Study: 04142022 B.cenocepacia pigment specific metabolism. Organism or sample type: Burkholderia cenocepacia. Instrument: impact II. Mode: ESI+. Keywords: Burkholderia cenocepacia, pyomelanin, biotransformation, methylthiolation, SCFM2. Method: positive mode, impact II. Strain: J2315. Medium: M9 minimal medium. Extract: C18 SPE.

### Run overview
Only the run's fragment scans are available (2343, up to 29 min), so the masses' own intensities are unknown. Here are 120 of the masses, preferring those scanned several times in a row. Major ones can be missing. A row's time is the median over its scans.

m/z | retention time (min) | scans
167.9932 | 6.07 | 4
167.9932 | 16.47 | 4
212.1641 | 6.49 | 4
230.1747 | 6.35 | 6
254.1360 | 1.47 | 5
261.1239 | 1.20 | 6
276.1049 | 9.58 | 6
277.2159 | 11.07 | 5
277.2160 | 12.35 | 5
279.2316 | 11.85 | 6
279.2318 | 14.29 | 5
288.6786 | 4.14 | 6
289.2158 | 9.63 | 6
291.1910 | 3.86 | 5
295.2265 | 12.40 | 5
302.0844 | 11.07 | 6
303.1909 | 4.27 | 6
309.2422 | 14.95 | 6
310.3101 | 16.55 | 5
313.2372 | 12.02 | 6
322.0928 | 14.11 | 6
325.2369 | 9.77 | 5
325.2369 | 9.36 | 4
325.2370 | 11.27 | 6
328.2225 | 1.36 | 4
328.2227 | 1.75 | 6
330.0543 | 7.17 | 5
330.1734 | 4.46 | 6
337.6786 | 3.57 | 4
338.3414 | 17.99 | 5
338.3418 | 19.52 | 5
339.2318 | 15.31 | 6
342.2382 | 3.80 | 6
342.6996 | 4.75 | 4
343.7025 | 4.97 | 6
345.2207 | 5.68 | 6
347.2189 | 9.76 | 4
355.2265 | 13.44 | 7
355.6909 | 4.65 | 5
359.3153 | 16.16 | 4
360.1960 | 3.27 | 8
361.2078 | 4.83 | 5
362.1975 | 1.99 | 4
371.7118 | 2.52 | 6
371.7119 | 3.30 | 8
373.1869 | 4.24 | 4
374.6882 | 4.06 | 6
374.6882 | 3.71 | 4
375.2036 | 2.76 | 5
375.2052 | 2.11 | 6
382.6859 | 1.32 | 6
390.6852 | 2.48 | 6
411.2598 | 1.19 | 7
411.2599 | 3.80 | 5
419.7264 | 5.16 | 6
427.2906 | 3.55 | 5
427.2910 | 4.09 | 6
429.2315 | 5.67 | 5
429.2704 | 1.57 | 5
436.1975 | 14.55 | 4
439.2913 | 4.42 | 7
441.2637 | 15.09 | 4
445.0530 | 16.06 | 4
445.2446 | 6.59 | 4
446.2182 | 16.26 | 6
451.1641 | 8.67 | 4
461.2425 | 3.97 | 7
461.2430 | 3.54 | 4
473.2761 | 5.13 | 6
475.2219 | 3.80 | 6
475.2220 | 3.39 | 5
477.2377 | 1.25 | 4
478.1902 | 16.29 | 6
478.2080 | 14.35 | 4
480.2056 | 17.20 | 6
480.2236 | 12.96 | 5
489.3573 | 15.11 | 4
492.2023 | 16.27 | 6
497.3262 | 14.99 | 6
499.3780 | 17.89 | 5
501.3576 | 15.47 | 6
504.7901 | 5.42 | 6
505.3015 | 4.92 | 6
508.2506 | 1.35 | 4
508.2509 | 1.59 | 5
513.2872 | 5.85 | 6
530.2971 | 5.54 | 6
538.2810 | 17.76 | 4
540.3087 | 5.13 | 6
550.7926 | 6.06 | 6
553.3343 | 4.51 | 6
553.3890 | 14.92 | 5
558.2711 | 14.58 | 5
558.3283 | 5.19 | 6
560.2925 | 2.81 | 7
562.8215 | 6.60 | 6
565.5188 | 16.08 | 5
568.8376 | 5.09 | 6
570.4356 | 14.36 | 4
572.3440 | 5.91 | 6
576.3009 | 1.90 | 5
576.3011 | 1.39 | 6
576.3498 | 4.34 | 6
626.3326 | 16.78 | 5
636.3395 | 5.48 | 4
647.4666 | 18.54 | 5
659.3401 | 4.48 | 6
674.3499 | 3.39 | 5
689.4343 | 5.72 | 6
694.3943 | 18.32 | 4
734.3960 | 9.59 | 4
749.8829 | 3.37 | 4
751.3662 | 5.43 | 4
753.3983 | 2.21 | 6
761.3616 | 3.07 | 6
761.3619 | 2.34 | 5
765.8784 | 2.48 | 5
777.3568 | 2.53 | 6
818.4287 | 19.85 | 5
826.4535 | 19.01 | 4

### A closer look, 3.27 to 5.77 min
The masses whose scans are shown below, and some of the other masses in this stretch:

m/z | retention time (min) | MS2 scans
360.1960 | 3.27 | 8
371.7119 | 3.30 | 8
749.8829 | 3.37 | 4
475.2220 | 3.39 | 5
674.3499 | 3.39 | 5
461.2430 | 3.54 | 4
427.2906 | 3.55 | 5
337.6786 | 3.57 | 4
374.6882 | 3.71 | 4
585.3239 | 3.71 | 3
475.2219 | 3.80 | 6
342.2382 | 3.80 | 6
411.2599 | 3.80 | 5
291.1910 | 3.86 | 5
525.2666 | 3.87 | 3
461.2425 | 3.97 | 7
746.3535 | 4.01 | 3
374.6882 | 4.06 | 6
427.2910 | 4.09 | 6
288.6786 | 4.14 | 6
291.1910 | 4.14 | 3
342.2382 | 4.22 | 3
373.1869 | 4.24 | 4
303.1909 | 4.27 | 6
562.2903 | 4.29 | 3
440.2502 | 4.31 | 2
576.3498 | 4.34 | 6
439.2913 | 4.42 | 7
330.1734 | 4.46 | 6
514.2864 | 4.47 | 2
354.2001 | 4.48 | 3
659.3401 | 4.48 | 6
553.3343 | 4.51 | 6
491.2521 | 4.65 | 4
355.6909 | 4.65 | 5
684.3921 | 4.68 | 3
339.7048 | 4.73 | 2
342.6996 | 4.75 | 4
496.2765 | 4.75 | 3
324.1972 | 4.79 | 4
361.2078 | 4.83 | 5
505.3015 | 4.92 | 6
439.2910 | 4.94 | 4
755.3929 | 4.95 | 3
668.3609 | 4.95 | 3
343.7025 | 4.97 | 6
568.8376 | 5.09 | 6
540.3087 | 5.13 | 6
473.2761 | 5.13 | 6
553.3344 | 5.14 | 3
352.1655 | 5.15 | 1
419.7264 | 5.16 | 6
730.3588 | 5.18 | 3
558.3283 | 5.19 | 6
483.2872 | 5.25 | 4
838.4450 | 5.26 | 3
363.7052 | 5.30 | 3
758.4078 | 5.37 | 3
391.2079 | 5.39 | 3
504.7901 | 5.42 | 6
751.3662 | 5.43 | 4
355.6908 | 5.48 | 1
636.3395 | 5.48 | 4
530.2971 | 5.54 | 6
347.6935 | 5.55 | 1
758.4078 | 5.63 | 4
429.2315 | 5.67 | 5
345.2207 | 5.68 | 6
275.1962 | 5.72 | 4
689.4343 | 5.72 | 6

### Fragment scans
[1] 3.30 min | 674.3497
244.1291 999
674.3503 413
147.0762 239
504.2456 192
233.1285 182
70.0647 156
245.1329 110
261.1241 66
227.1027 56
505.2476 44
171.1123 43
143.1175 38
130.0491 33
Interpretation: Tentatively CC(N)C(=O)NC(C(=O)N1CCCC1C(=O)NC(Cc1ccc(O)cc1)C(=O)N1CCCC1C(=O)NC(CCC(N)=O)C(=O)O)C(C)C or a related isomer (C32H47N7O9, [M+H]+).
Annotated peaks: 70.0647 = C4H8N+; 147.0762 = C5H11N2O3+; 171.1123 = C8H15N2O2+; 233.1285 = C13H17N2O2+; 674.3503 = C32H48N7O9+ precursor

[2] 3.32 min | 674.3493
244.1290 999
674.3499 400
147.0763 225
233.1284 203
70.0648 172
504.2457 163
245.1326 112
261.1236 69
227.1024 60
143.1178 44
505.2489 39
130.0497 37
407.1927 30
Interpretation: Tentatively CC(N)C(=O)NC(C(=O)N1CCCC1C(=O)NC(Cc1ccc(O)cc1)C(=O)N1CCCC1C(=O)NC(CCC(N)=O)C(=O)O)C(C)C or a related isomer (C32H47N7O9, [M+H]+). Class: Carboxylic acids and derivatives.
Annotated peaks: 70.0648 = C4H8N+; 143.1178 = C7H15N2O+; 147.0763 = C5H11N2O3+; 227.1024 = C10H15N2O4+; 233.1284 = C13H17N2O2+; 261.1236 = C14H17N2O3+; 674.3499 = C32H48N7O9+ precursor

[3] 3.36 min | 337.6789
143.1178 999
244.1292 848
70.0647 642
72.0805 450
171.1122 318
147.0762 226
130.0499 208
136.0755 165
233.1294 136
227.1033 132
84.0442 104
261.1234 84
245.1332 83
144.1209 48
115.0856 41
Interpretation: Low-mass fragments fit 136.0755 C8H10NO+, 130.0499 C5H8NO3+, 84.0442 C4H6NO+, 72.0805 C4H10N+, 70.0647 C4H8N+. Commonly read as 136.0755 (tyrosine immonium), 70.0647 (proline immonium), though other structures fit. No formula scored well. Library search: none.

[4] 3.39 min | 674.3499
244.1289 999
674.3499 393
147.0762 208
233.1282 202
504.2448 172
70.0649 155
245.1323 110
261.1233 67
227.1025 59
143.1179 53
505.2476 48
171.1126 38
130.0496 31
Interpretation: Tentatively CC(N)C(=O)NC(C(=O)N1CCCC1C(=O)NC(Cc1ccc(O)cc1)C(=O)N1CCCC1C(=O)NC(CCC(N)=O)C(=O)O)C(C)C or a related isomer (C32H47N7O9, [M+H]+).
Annotated peaks: 70.0649 = C4H8N+; 143.1179 = C7H15N2O+; 147.0762 = C5H11N2O3+; 233.1282 = C13H17N2O2+; 244.1289 = C10H18N3O4+; 261.1233 = C14H17N2O3+; 504.2448 = C24H34N5O7+; 674.3499 = C32H48N7O9+ precursor

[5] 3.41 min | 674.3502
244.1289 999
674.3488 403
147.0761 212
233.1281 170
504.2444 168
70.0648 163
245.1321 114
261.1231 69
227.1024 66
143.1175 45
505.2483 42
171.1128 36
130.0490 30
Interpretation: Tentatively CC(N)C(=O)NC(C(=O)N1CCCC1C(=O)NC(Cc1ccc(O)cc1)C(=O)N1CCCC1C(=O)NC(CCC(N)=O)C(=O)O)C(C)C or a related isomer (C32H47N7O9, [M+H]+).
Annotated peaks: 70.0648 = C4H8N+; 143.1175 = C7H15N2O+; 147.0761 = C5H11N2O3+; 227.1024 = C10H15N2O4+; 233.1281 = C13H17N2O2+; 244.1289 = C10H18N3O4+; 261.1231 = C14H17N2O3+; 504.2444 = C24H34N5O7+; 674.3488 = C32H48N7O9+ precursor

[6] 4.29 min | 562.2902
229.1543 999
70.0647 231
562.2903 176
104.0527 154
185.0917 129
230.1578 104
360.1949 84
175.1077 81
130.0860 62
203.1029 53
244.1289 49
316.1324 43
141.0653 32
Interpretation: C24H44N5O8S+; most likely C24H43N5O8S as [M+H]+. No structure assigned.
Annotated peaks: 70.0647 = C4H8N+; 104.0527 = C4H10NS+; 130.0860 = C6H12NO2+; 175.1077 = C7H15N2O3+; 185.0917 = C8H13N2O3+; 203.1029 = C8H15N2O4+; 229.1543 = C11H21N2O3+; 244.1289 = C10H18N3O4+; 316.1324 = C13H22N3O4S+; 360.1949 = C16H30N3O4S+; 562.2903 = C24H44N5O8S+ precursor
Candidates for C24H43N5O8S [M+H]+, with the chance of each: 7% CSCCC(NC(=O)C(NC(=O)C(N)C(C)O)C(C)O)C(=O)N1CCCC1C(=O)NC(CC(C)C)C(=O)O (in silico); 5% CCC(C)C(NC(=O)C1CCCN1C(=O)C(CCSC)NC(=O)C(NC(=O)C(N)C(C)O)C(C)O)C(=O)O (in silico); 88% other

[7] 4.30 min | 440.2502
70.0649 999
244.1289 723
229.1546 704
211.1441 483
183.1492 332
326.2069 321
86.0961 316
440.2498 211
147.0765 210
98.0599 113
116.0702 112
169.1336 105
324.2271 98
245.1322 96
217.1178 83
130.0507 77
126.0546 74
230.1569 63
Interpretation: C20H34N5O6+; most likely C20H33N5O6 as [M+H]+. No structure assigned.
Annotated peaks: 70.0649 = C4H8N+; 86.0961 = C5H12N+; 98.0599 = C5H8NO+; 116.0702 = C5H10NO2+; 126.0546 = C6H8NO2+; 147.0765 = C5H11N2O3+; 169.1336 = C9H17N2O+; 183.1492 = C10H19N2O+; 211.1441 = C11H19N2O2+; 217.1178 = C9H17N2O4+; 229.1546 = C11H21N2O3+; 244.1289 = C10H18N3O4+; 324.2271 = C17H30N3O3+; 326.2069 = C16H28N3O4+; 440.2498 = C20H34N5O6+ precursor
Candidates for C20H33N5O6 [M+H]+, with the chance of each: 7% CC(C)C(NC(=O)C1CCCN1)C(=O)N1CCCC1C(=O)NC(CCC(N)=O)C(=O)O (in silico); 3% CC(C)C(N)C(=O)N1CCCC1C(=O)N1CCCC1C(=O)NC(CCC(N)=O)C(=O)O (in silico); 90% other

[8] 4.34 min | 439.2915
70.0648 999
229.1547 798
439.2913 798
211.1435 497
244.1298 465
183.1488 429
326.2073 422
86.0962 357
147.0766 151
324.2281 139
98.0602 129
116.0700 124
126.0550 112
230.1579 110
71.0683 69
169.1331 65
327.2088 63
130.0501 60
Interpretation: C22H39N4O5+; most likely C22H38N4O5 as [M+H]+. No structure assigned.
Annotated peaks: 70.0648 = C4H8N+; 86.0962 = C5H12N+; 98.0602 = C5H8NO+; 116.0700 = C5H10NO2+; 126.0550 = C6H8NO2+; 130.0501 = C5H8NO3+; 147.0766 = C5H11N2O3+; 169.1331 = C9H17N2O+; 183.1488 = C10H19N2O+; 211.1435 = C11H19N2O2+; 229.1547 = C11H21N2O3+; 324.2281 = C17H30N3O3+; 326.2073 = C16H28N3O4+; 439.2913 = C22H39N4O5+ precursor
Candidates for C22H38N4O5 [M+H]+, with the chance of each: 4% CC(C)CC(N)C(=O)N1CCCC1C(=O)N1CCCC1C(=O)NC(CC(C)C)C(=O)O; 4% CCC(C)C(NC(=O)C1CCCN1C(=O)C1CCCN1C(=O)C(N)CC(C)C)C(=O)O (in silico); 3% CCC(C)C(N)C(=O)N1CCCC1C(=O)N1CCCC1C(=O)NC(C(=O)O)C(C)CC (in silico); 3% CCC(C)C(N)C(=O)N1CCCC1C(=O)N1CCCC1C(=O)NC(CC(C)C)C(=O)O (in silico); 86% other

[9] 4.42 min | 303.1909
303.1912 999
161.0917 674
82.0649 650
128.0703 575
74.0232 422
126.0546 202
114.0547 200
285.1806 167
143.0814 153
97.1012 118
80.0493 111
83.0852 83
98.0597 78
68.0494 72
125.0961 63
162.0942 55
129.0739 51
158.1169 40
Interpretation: Composition C14H27N2O5+; not identified further.
Annotated peaks: 68.0494 = C4H6N+; 74.0232 = C2H4NO2+; 80.0493 = C5H6N+; 82.0649 = C5H8N+; 83.0852 = C6H11+; 97.1012 = C7H13+; 98.0597 = C5H8NO+; 114.0547 = C5H8NO2+; 125.0961 = C8H13O+; 126.0546 = C6H8NO2+; 128.0703 = C6H10NO2+; 143.0814 = C6H11N2O2+; 158.1169 = C8H16NO2+; 161.0917 = C6H13N2O3+; 285.1806 = C14H25N2O4+; 303.1912 = C14H27N2O5+ precursor

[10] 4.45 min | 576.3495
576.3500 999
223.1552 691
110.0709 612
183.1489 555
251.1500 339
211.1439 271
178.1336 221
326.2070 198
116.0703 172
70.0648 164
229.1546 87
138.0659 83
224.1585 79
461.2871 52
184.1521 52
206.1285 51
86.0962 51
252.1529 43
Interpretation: C28H46N7O6+; most likely C28H45N7O6 as [M+H]+. No structure assigned.
Annotated peaks: 70.0648 = C4H8N+; 86.0962 = C5H12N+; 110.0709 = C5H8N3+; 116.0703 = C5H10NO2+; 138.0659 = C6H8N3O+; 178.1336 = C10H16N3+; 183.1489 = C10H19N2O+; 206.1285 = C11H16N3O+; 211.1439 = C11H19N2O2+; 223.1552 = C11H19N4O+; 229.1546 = C11H21N2O3+; 251.1500 = C12H19N4O2+; 576.3500 = C28H46N7O6+ precursor

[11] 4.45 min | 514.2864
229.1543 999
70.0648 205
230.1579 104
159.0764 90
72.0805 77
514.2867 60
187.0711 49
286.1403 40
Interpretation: C23H40N5O8+; most likely C23H39N5O8 as [M+H]+. No structure assigned.
Annotated peaks: 70.0648 = C4H8N+; 72.0805 = C4H10N+; 159.0764 = C6H11N2O3+; 187.0711 = C7H11N2O4+; 229.1543 = C11H21N2O3+; 514.2867 = C23H40N5O8+ precursor

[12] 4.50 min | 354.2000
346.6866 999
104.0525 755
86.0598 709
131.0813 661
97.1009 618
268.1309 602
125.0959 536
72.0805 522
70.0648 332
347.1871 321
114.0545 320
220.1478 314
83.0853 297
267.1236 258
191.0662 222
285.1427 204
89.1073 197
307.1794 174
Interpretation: Low-mass fragments fit 131.0813 C5H11N2O2+, 125.0959 C8H13O+, 114.0545 C5H8NO2+, 97.1009 C7H13+, 89.1073 C4H13N2+, 86.0598 C4H8NO+, 83.0853 C6H11+, 72.0805 C4H10N+, 70.0648 C4H8N+. Commonly read as 70.0648 (proline immonium), though other structures fit. No formula scored well. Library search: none.

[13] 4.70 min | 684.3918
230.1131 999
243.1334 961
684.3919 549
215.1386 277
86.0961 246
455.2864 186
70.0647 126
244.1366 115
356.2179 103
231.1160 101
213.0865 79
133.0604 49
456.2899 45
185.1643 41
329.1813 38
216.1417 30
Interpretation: C31H54N7O10+; most likely C31H53N7O10 as [M+H]+. No structure assigned.
Annotated peaks: 70.0647 = C4H8N+; 86.0961 = C5H12N+; 133.0604 = C4H9N2O3+; 185.1643 = C10H21N2O+; 213.0865 = C9H13N2O4+; 215.1386 = C10H19N2O3+; 230.1131 = C9H16N3O4+; 243.1334 = C11H19N2O4+; 455.2864 = C22H39N4O6+; 684.3919 = C31H54N7O10+ precursor

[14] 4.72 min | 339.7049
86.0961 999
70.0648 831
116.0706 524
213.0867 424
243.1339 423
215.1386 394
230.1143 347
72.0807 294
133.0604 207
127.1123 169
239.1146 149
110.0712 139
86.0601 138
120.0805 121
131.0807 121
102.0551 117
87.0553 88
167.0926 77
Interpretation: Low-mass fragments fit 131.0807 C5H11N2O2+, 120.0805 C8H10N+, 116.0706 C5H10NO2+, 110.0712 C5H8N3+, 102.0551 C4H8NO2+, 87.0553 C3H7N2O+, 86.0961 C5H12N+, 86.0601 C4H8NO+, 72.0807 C4H10N+, 70.0648 C4H8N+. Commonly read as 86.0961 (leucine or isoleucine immonium), 70.0648 (proline immonium), though other structures fit. No formula scored well. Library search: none.

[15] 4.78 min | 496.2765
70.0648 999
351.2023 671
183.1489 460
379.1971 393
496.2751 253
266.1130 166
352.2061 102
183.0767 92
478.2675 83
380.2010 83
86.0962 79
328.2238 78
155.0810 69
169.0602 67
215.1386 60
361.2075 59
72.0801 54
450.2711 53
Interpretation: C23H38N5O7+; most likely C23H37N5O7 as [M+H]+. No structure assigned.
Annotated peaks: 70.0648 = C4H8N+; 72.0801 = C4H10N+; 86.0962 = C5H12N+; 155.0810 = C7H11N2O2+; 169.0602 = C7H9N2O3+; 183.0767 = C8H11N2O3+; 183.1489 = C10H19N2O+; 215.1386 = C10H19N2O3+; 266.1130 = C12H16N3O4+; 351.2023 = C17H27N4O4+; 361.2075 = C15H29N4O6+; 379.1971 = C18H27N4O5+; 450.2711 = C22H36N5O5+; 496.2751 = C23H38N5O7+ precursor
Candidates for C23H37N5O7 [M+H]+, with the chance of each: 8% CCC(C)C(NC(=O)C1CCCN1C(=O)CNC(=O)C1CCC(=O)N1)C(=O)NC(C(=O)O)C(C)C (in silico); 6% CC(C)CC(NC(=O)C1CCCN1C(=O)CNC(=O)C1CCC(=O)N1)C(=O)NC(C(=O)O)C(C)C (in silico); 86% other

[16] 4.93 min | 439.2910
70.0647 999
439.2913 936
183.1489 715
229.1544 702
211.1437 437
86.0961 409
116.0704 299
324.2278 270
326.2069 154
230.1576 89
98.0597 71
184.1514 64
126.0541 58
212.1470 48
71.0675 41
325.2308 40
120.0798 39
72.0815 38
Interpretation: C22H39N4O5+; most likely C22H38N4O5 as [M+H]+. No structure assigned.
Annotated peaks: 70.0647 = C4H8N+; 86.0961 = C5H12N+; 98.0597 = C5H8NO+; 116.0704 = C5H10NO2+; 126.0541 = C6H8NO2+; 183.1489 = C10H19N2O+; 211.1437 = C11H19N2O2+; 229.1544 = C11H21N2O3+; 324.2278 = C17H30N3O3+; 326.2069 = C16H28N3O4+; 439.2913 = C22H39N4O5+ precursor
Candidates for C22H38N4O5 [M+H]+, with the chance of each: 4% CC(C)CC(N)C(=O)N1CCCC1C(=O)N1CCCC1C(=O)NC(CC(C)C)C(=O)O; 4% CCC(C)C(NC(=O)C1CCCN1C(=O)C1CCCN1C(=O)C(N)CC(C)C)C(=O)O (in silico); 3% CCC(C)C(N)C(=O)N1CCCC1C(=O)N1CCCC1C(=O)NC(C(=O)O)C(C)CC (in silico); 3% CCC(C)C(N)C(=O)N1CCCC1C(=O)N1CCCC1C(=O)NC(CC(C)C)C(=O)O (in silico); 86% other

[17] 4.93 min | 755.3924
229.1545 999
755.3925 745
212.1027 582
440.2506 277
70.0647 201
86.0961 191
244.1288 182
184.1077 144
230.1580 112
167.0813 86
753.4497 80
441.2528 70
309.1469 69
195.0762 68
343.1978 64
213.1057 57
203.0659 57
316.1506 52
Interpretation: C33H55N8O12+; most likely C33H54N8O12 as [M+H]+. No structure assigned.
Annotated peaks: 70.0647 = C4H8N+; 86.0961 = C5H12N+; 167.0813 = C8H11N2O2+; 184.1077 = C8H14N3O2+; 195.0762 = C9H11N2O3+; 203.0659 = C7H11N2O5+; 212.1027 = C9H14N3O3+; 229.1545 = C11H21N2O3+; 244.1288 = C10H18N3O4+; 309.1469 = C20H21O3+; 755.3925 = C33H55N8O12+ precursor

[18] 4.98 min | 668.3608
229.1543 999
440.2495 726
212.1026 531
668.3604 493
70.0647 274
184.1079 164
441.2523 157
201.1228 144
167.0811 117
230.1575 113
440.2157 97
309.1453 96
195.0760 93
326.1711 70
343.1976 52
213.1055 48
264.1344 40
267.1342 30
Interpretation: C30H50N7O10+; most likely C30H49N7O10 as [M+H]+. No structure assigned.
Annotated peaks: 70.0647 = C4H8N+; 167.0811 = C8H11N2O2+; 184.1079 = C8H14N3O2+; 195.0760 = C9H11N2O3+; 201.1228 = C9H17N2O3+; 212.1026 = C9H14N3O3+; 229.1543 = C11H21N2O3+; 309.1453 = C16H17N6O+; 343.1976 = C15H27N4O5+; 668.3604 = C30H50N7O10+ precursor

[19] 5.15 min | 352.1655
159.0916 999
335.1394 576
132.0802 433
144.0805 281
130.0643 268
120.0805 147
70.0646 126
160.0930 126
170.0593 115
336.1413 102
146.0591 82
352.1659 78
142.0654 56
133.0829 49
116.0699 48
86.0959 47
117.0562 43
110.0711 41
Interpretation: Neutral formula C20H21N3O3 ([M+H]+); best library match Trp-Phe, SMILES OC(=O)C(Cc1ccccc1)NC(=O)C(N)Cc1c[nH]c2ccccc12. Isomers are not excluded.
Annotated peaks: 120.0805 = C8H10N+ phenylalanine immonium; 130.0643 = C9H8N+ indolylmethyl (quinolinium); 132.0802 = C9H10N+ (*Cc1c[nH]c2ccccc12); 142.0654 = C10H8N+; 144.0805 = C10H10N+; 146.0591 = C9H8NO+; 159.0916 = C10H11N2+ tryptophan immonium; 170.0593 = C11H8NO+; 335.1394 = C20H19N2O3+; 352.1659 = C20H22N3O3+ precursor

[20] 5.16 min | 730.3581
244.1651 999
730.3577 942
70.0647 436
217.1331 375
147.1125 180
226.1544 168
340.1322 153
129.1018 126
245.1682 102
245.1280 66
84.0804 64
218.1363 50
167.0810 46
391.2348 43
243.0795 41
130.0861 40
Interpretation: C35H52N7O8S+; most likely C35H51N7O8S as [M+H]+. No structure assigned.
Annotated peaks: 70.0647 = C4H8N+; 84.0804 = C5H10N+; 129.1018 = C6H13N2O+; 147.1125 = C6H15N2O2+; 167.0810 = C8H11N2O2+; 217.1331 = C13H17N2O+; 226.1544 = C11H20N3O2+; 244.1651 = C11H22N3O3+; 245.1280 = C14H17N2O2+; 730.3577 = C35H52N7O8S+ precursor

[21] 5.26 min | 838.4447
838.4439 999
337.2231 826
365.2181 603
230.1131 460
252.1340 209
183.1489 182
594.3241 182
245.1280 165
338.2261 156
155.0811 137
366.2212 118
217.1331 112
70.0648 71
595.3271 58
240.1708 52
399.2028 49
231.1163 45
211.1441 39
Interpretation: Tentatively CCC(C)C(NC(=O)C1CCCN1C(=O)CNC(=O)C1CCCN1C(=O)C(Cc1ccccc1)NC(=O)C1CCCN1)C(=O)N1CCCC1C(=O)NC(CC(N)=O)C(=O)O or a related isomer (C41H59N9O10, [M+H]+).
Annotated peaks: 70.0648 = C4H8N+; 155.0811 = C7H11N2O2+; 183.1489 = C10H19N2O+; 211.1441 = C11H19N2O2+; 217.1331 = C13H17N2O+; 230.1131 = C9H16N3O4+; 240.1708 = C12H22N3O2+; 245.1280 = C14H17N2O2+; 252.1340 = C12H18N3O3+; 337.2231 = C17H29N4O3+; 838.4439 = C41H60N9O10+ precursor

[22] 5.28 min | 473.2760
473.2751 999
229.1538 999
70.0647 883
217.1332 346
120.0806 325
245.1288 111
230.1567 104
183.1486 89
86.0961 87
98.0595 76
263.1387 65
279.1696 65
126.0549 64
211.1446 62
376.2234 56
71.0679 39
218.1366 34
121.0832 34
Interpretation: C25H37N4O5+; most likely C25H36N4O5 as [M+H]+. No structure assigned.
Annotated peaks: 70.0647 = C4H8N+; 86.0961 = C5H12N+; 98.0595 = C5H8NO+; 120.0806 = C8H10N+; 126.0549 = C6H8NO2+; 183.1486 = C10H19N2O+; 211.1446 = C11H19N2O2+; 217.1332 = C13H17N2O+; 229.1538 = C11H21N2O3+; 245.1288 = C14H17N2O2+; 263.1387 = C14H19N2O3+; 279.1696 = C15H23N2O3+; 473.2751 = C25H37N4O5+ precursor
Candidates for C25H36N4O5 [M+H]+, with the chance of each: 16% CCC(C)C(NC(=O)C1CCCN1C(=O)C(Cc1ccccc1)NC(=O)C1CCCN1)C(=O)O (in silico); 5% CC(C)CC(NC(=O)C1CCCN1C(=O)C(Cc1ccccc1)NC(=O)C1CCCN1)C(=O)O (in silico); 79% other

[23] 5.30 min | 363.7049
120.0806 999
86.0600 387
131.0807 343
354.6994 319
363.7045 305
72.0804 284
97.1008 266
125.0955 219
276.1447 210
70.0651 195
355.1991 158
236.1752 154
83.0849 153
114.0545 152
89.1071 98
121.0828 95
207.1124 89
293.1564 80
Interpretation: Low-mass fragments fit 131.0807 C5H11N2O2+, 125.0955 C8H13O+, 120.0806 C8H10N+, 114.0545 C5H8NO2+, 97.1008 C7H13+, 89.1071 C4H13N2+, 86.0600 C4H8NO+, 83.0849 C6H11+, 72.0804 C4H10N+, 70.0651 C4H8N+. Commonly read as 120.0806 (phenylalanine immonium), 70.0651 (proline immonium), though other structures fit. No formula scored well. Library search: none.

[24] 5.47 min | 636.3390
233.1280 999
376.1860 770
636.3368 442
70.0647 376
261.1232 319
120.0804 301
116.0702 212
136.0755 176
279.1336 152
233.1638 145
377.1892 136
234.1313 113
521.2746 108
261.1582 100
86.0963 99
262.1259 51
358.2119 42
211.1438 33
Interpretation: C34H46N5O7+; most likely C34H45N5O7 as [M+H]+. No structure assigned.
Annotated peaks: 70.0647 = C4H8N+; 86.0963 = C5H12N+; 116.0702 = C5H10NO2+; 120.0804 = C8H10N+; 136.0755 = C8H10NO+; 233.1280 = C13H17N2O2+; 233.1638 = C14H21N2O+; 261.1232 = C14H17N2O3+; 279.1336 = C14H19N2O4+; 358.2119 = C20H28N3O3+; 376.1860 = C19H26N3O5+; 521.2746 = C29H37N4O5+; 636.3368 = C34H46N5O7+ precursor
Candidates for C34H45N5O7 [M+H]+, with the chance of each: 7% CCC(C)C(NC(=O)C(N)Cc1ccccc1)C(=O)N1CCCC1C(=O)NC(Cc1ccc(O)cc1)C(=O)N1CCCC1C(=O)O (in silico); 3% CC(C)CC(NC(=O)C(N)Cc1ccccc1)C(=O)N1CCCC1C(=O)NC(Cc1ccc(O)cc1)C(=O)N1CCCC1C(=O)O (in silico); 90% other

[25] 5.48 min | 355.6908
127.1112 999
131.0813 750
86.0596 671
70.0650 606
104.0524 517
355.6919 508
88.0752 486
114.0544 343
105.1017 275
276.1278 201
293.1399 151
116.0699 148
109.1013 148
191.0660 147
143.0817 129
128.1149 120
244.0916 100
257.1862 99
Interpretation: Low-mass fragments fit 143.0817 C6H11N2O2+, 131.0813 C5H11N2O2+, 127.1112 C8H15O+, 116.0699 C5H10NO2+, 114.0544 C5H8NO2+, 109.1013 C8H13+, 105.1017 C4H13N2O+, 88.0752 C4H10NO+, 86.0596 C4H8NO+, 70.0650 C4H8N+. Commonly read as 70.0650 (proline immonium), though other structures fit. No formula scored well. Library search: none.

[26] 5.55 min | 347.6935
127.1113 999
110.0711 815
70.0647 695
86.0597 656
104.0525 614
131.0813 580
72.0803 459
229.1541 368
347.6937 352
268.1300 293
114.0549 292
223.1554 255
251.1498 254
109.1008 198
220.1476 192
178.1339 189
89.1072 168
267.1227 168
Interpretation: Low-mass fragments fit 131.0813 C5H11N2O2+, 127.1113 C8H15O+, 114.0549 C5H8NO2+, 110.0711 C5H8N3+, 109.1008 C8H13+, 89.1072 C4H13N2+, 86.0597 C4H8NO+, 72.0803 C4H10N+, 70.0647 C4H8N+. Commonly read as 110.0711 (histidine immonium), 70.0647 (proline immonium), though other structures fit. No formula scored well. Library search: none.

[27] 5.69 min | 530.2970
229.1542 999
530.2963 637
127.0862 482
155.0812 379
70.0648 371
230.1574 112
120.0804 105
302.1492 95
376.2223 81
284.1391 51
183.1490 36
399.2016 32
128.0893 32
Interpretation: C27H40N5O6+; most likely C27H39N5O6 as [M+H]+. No structure assigned. Class: Polypeptides.
Annotated peaks: 70.0648 = C4H8N+; 120.0804 = C8H10N+; 127.0862 = C6H11N2O+; 155.0812 = C7H11N2O2+; 229.1542 = C11H21N2O3+; 284.1391 = C16H18N3O2+; 302.1492 = C16H20N3O3+; 376.2223 = C20H30N3O4+; 530.2963 = C27H40N5O6+ precursor
Candidates for C27H39N5O6 [M+H]+, with the chance of each: 49% CCC(C)C(NC(=O)C1CCCN1C(=O)C(Cc1ccccc1)NC(=O)C1CCCN1C(=O)CN)C(=O)O; 21% CC(C)CC(NC(=O)C1CCCN1C(=O)C(Cc1ccccc1)NC(=O)C1CCCN1C(=O)CN)C(=O)O; 30% other

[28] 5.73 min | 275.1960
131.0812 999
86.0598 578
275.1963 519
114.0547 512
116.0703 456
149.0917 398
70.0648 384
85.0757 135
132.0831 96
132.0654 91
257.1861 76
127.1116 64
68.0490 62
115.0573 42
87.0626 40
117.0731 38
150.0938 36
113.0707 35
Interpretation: C13H27N2O4+; most likely C13H26N2O4 as [M+H]+. No structure assigned.
Annotated peaks: 68.0490 = C4H6N+; 70.0648 = C4H8N+; 85.0757 = C4H9N2+; 86.0598 = C4H8NO+; 114.0547 = C5H8NO2+; 116.0703 = C5H10NO2+; 127.1116 = C8H15O+; 131.0812 = C5H11N2O2+; 132.0654 = C5H10NO3+; 149.0917 = C5H13N2O3+; 257.1861 = C13H25N2O3+; 275.1963 = C13H27N2O4+ precursor
Candidates for C13H26N2O4 [M+H]+, with the chance of each: 13% CCCCCCCC(=O)N(O)CCCC(N)C(=O)O (in silico); 87% other

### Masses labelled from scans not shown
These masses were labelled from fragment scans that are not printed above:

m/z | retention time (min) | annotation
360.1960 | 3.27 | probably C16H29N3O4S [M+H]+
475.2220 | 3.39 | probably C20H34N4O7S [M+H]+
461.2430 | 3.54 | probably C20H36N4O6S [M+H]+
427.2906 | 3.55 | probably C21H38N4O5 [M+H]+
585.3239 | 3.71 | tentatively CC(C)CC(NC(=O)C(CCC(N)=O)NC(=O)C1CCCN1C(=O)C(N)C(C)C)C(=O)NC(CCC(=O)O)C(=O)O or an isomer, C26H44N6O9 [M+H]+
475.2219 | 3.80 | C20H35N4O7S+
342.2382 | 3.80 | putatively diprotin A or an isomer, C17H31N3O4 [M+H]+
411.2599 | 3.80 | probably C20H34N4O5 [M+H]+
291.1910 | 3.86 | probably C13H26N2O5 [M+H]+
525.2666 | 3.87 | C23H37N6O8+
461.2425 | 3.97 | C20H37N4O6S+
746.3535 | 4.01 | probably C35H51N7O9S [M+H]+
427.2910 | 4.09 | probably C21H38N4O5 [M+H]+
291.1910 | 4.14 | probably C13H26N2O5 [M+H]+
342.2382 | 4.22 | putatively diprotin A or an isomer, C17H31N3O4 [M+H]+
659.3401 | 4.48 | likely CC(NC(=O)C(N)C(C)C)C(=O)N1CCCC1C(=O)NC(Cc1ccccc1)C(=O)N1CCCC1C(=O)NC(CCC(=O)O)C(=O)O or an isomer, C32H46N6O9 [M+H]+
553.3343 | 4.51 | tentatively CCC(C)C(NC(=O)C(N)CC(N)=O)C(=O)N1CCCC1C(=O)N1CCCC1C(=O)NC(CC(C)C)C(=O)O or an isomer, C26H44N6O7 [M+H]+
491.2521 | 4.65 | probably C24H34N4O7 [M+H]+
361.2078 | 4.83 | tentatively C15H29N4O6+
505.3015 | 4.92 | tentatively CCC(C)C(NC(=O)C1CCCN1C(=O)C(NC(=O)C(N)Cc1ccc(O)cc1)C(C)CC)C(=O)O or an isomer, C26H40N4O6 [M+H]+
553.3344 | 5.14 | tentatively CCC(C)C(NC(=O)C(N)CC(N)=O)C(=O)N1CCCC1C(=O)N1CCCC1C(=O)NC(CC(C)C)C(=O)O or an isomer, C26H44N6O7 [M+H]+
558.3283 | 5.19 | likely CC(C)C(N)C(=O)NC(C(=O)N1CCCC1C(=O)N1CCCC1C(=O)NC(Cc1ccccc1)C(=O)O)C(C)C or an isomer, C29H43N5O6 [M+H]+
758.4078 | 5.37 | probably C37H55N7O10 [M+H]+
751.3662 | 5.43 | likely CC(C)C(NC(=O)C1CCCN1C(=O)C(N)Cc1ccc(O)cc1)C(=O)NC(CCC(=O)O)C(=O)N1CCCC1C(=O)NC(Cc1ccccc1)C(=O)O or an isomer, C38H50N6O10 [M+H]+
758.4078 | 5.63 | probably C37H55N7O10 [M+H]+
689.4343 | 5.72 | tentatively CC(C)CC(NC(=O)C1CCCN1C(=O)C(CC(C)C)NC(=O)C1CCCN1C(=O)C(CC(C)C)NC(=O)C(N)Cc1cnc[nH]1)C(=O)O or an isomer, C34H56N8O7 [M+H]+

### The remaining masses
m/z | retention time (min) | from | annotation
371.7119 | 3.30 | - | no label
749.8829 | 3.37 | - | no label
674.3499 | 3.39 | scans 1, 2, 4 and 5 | tentatively CC(N)C(=O)NC(C(=O)N1CCCC1C(=O)NC(Cc1ccc(O)cc1)C(=O)N1CCCC1C(=O)NC(CCC(N)=O)C(=O)O)C(C)C or an isomer, C32H47N7O9 [M+H]+
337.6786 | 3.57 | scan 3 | no label
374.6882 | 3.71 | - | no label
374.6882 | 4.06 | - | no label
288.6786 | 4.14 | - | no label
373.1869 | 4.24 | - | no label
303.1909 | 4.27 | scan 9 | C14H27N2O5+
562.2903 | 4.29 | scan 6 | probably C24H43N5O8S [M+H]+
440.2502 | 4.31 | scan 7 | probably C20H33N5O6 [M+H]+
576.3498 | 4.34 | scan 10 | probably C28H45N7O6 [M+H]+
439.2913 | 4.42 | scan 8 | probably C22H38N4O5 [M+H]+
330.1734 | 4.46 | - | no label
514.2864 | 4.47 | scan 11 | probably C23H39N5O8 [M+H]+
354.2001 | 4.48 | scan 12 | no label
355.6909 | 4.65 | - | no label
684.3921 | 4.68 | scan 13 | probably C31H53N7O10 [M+H]+
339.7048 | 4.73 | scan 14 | no label
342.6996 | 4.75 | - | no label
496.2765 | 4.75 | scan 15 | probably C23H37N5O7 [M+H]+
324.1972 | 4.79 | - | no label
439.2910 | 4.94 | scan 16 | probably C22H38N4O5 [M+H]+
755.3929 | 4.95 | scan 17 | probably C33H54N8O12 [M+H]+
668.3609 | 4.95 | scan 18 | probably C30H49N7O10 [M+H]+
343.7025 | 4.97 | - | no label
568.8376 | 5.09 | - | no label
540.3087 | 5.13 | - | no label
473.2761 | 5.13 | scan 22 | probably C25H36N4O5 [M+H]+
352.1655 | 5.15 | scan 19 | putatively Trp-Phe, C20H21N3O3 [M+H]+
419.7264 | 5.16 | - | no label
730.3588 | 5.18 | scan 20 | probably C35H51N7O8S [M+H]+
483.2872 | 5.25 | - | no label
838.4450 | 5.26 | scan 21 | tentatively CCC(C)C(NC(=O)C1CCCN1C(=O)CNC(=O)C1CCCN1C(=O)C(Cc1ccccc1)NC(=O)C1CCCN1)C(=O)N1CCCC1C(=O)NC(CC(N)=O)C(=O)O or an isomer, C41H59N9O10 [M+H]+
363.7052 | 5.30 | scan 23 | no label
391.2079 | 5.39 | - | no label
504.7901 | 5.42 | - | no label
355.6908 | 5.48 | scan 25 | no label
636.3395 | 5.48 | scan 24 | probably C34H45N5O7 [M+H]+
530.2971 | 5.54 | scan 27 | probably C27H39N5O6 [M+H]+
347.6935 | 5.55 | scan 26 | no label
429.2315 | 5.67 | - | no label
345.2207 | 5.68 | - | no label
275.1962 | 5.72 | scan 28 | probably C13H26N2O4 [M+H]+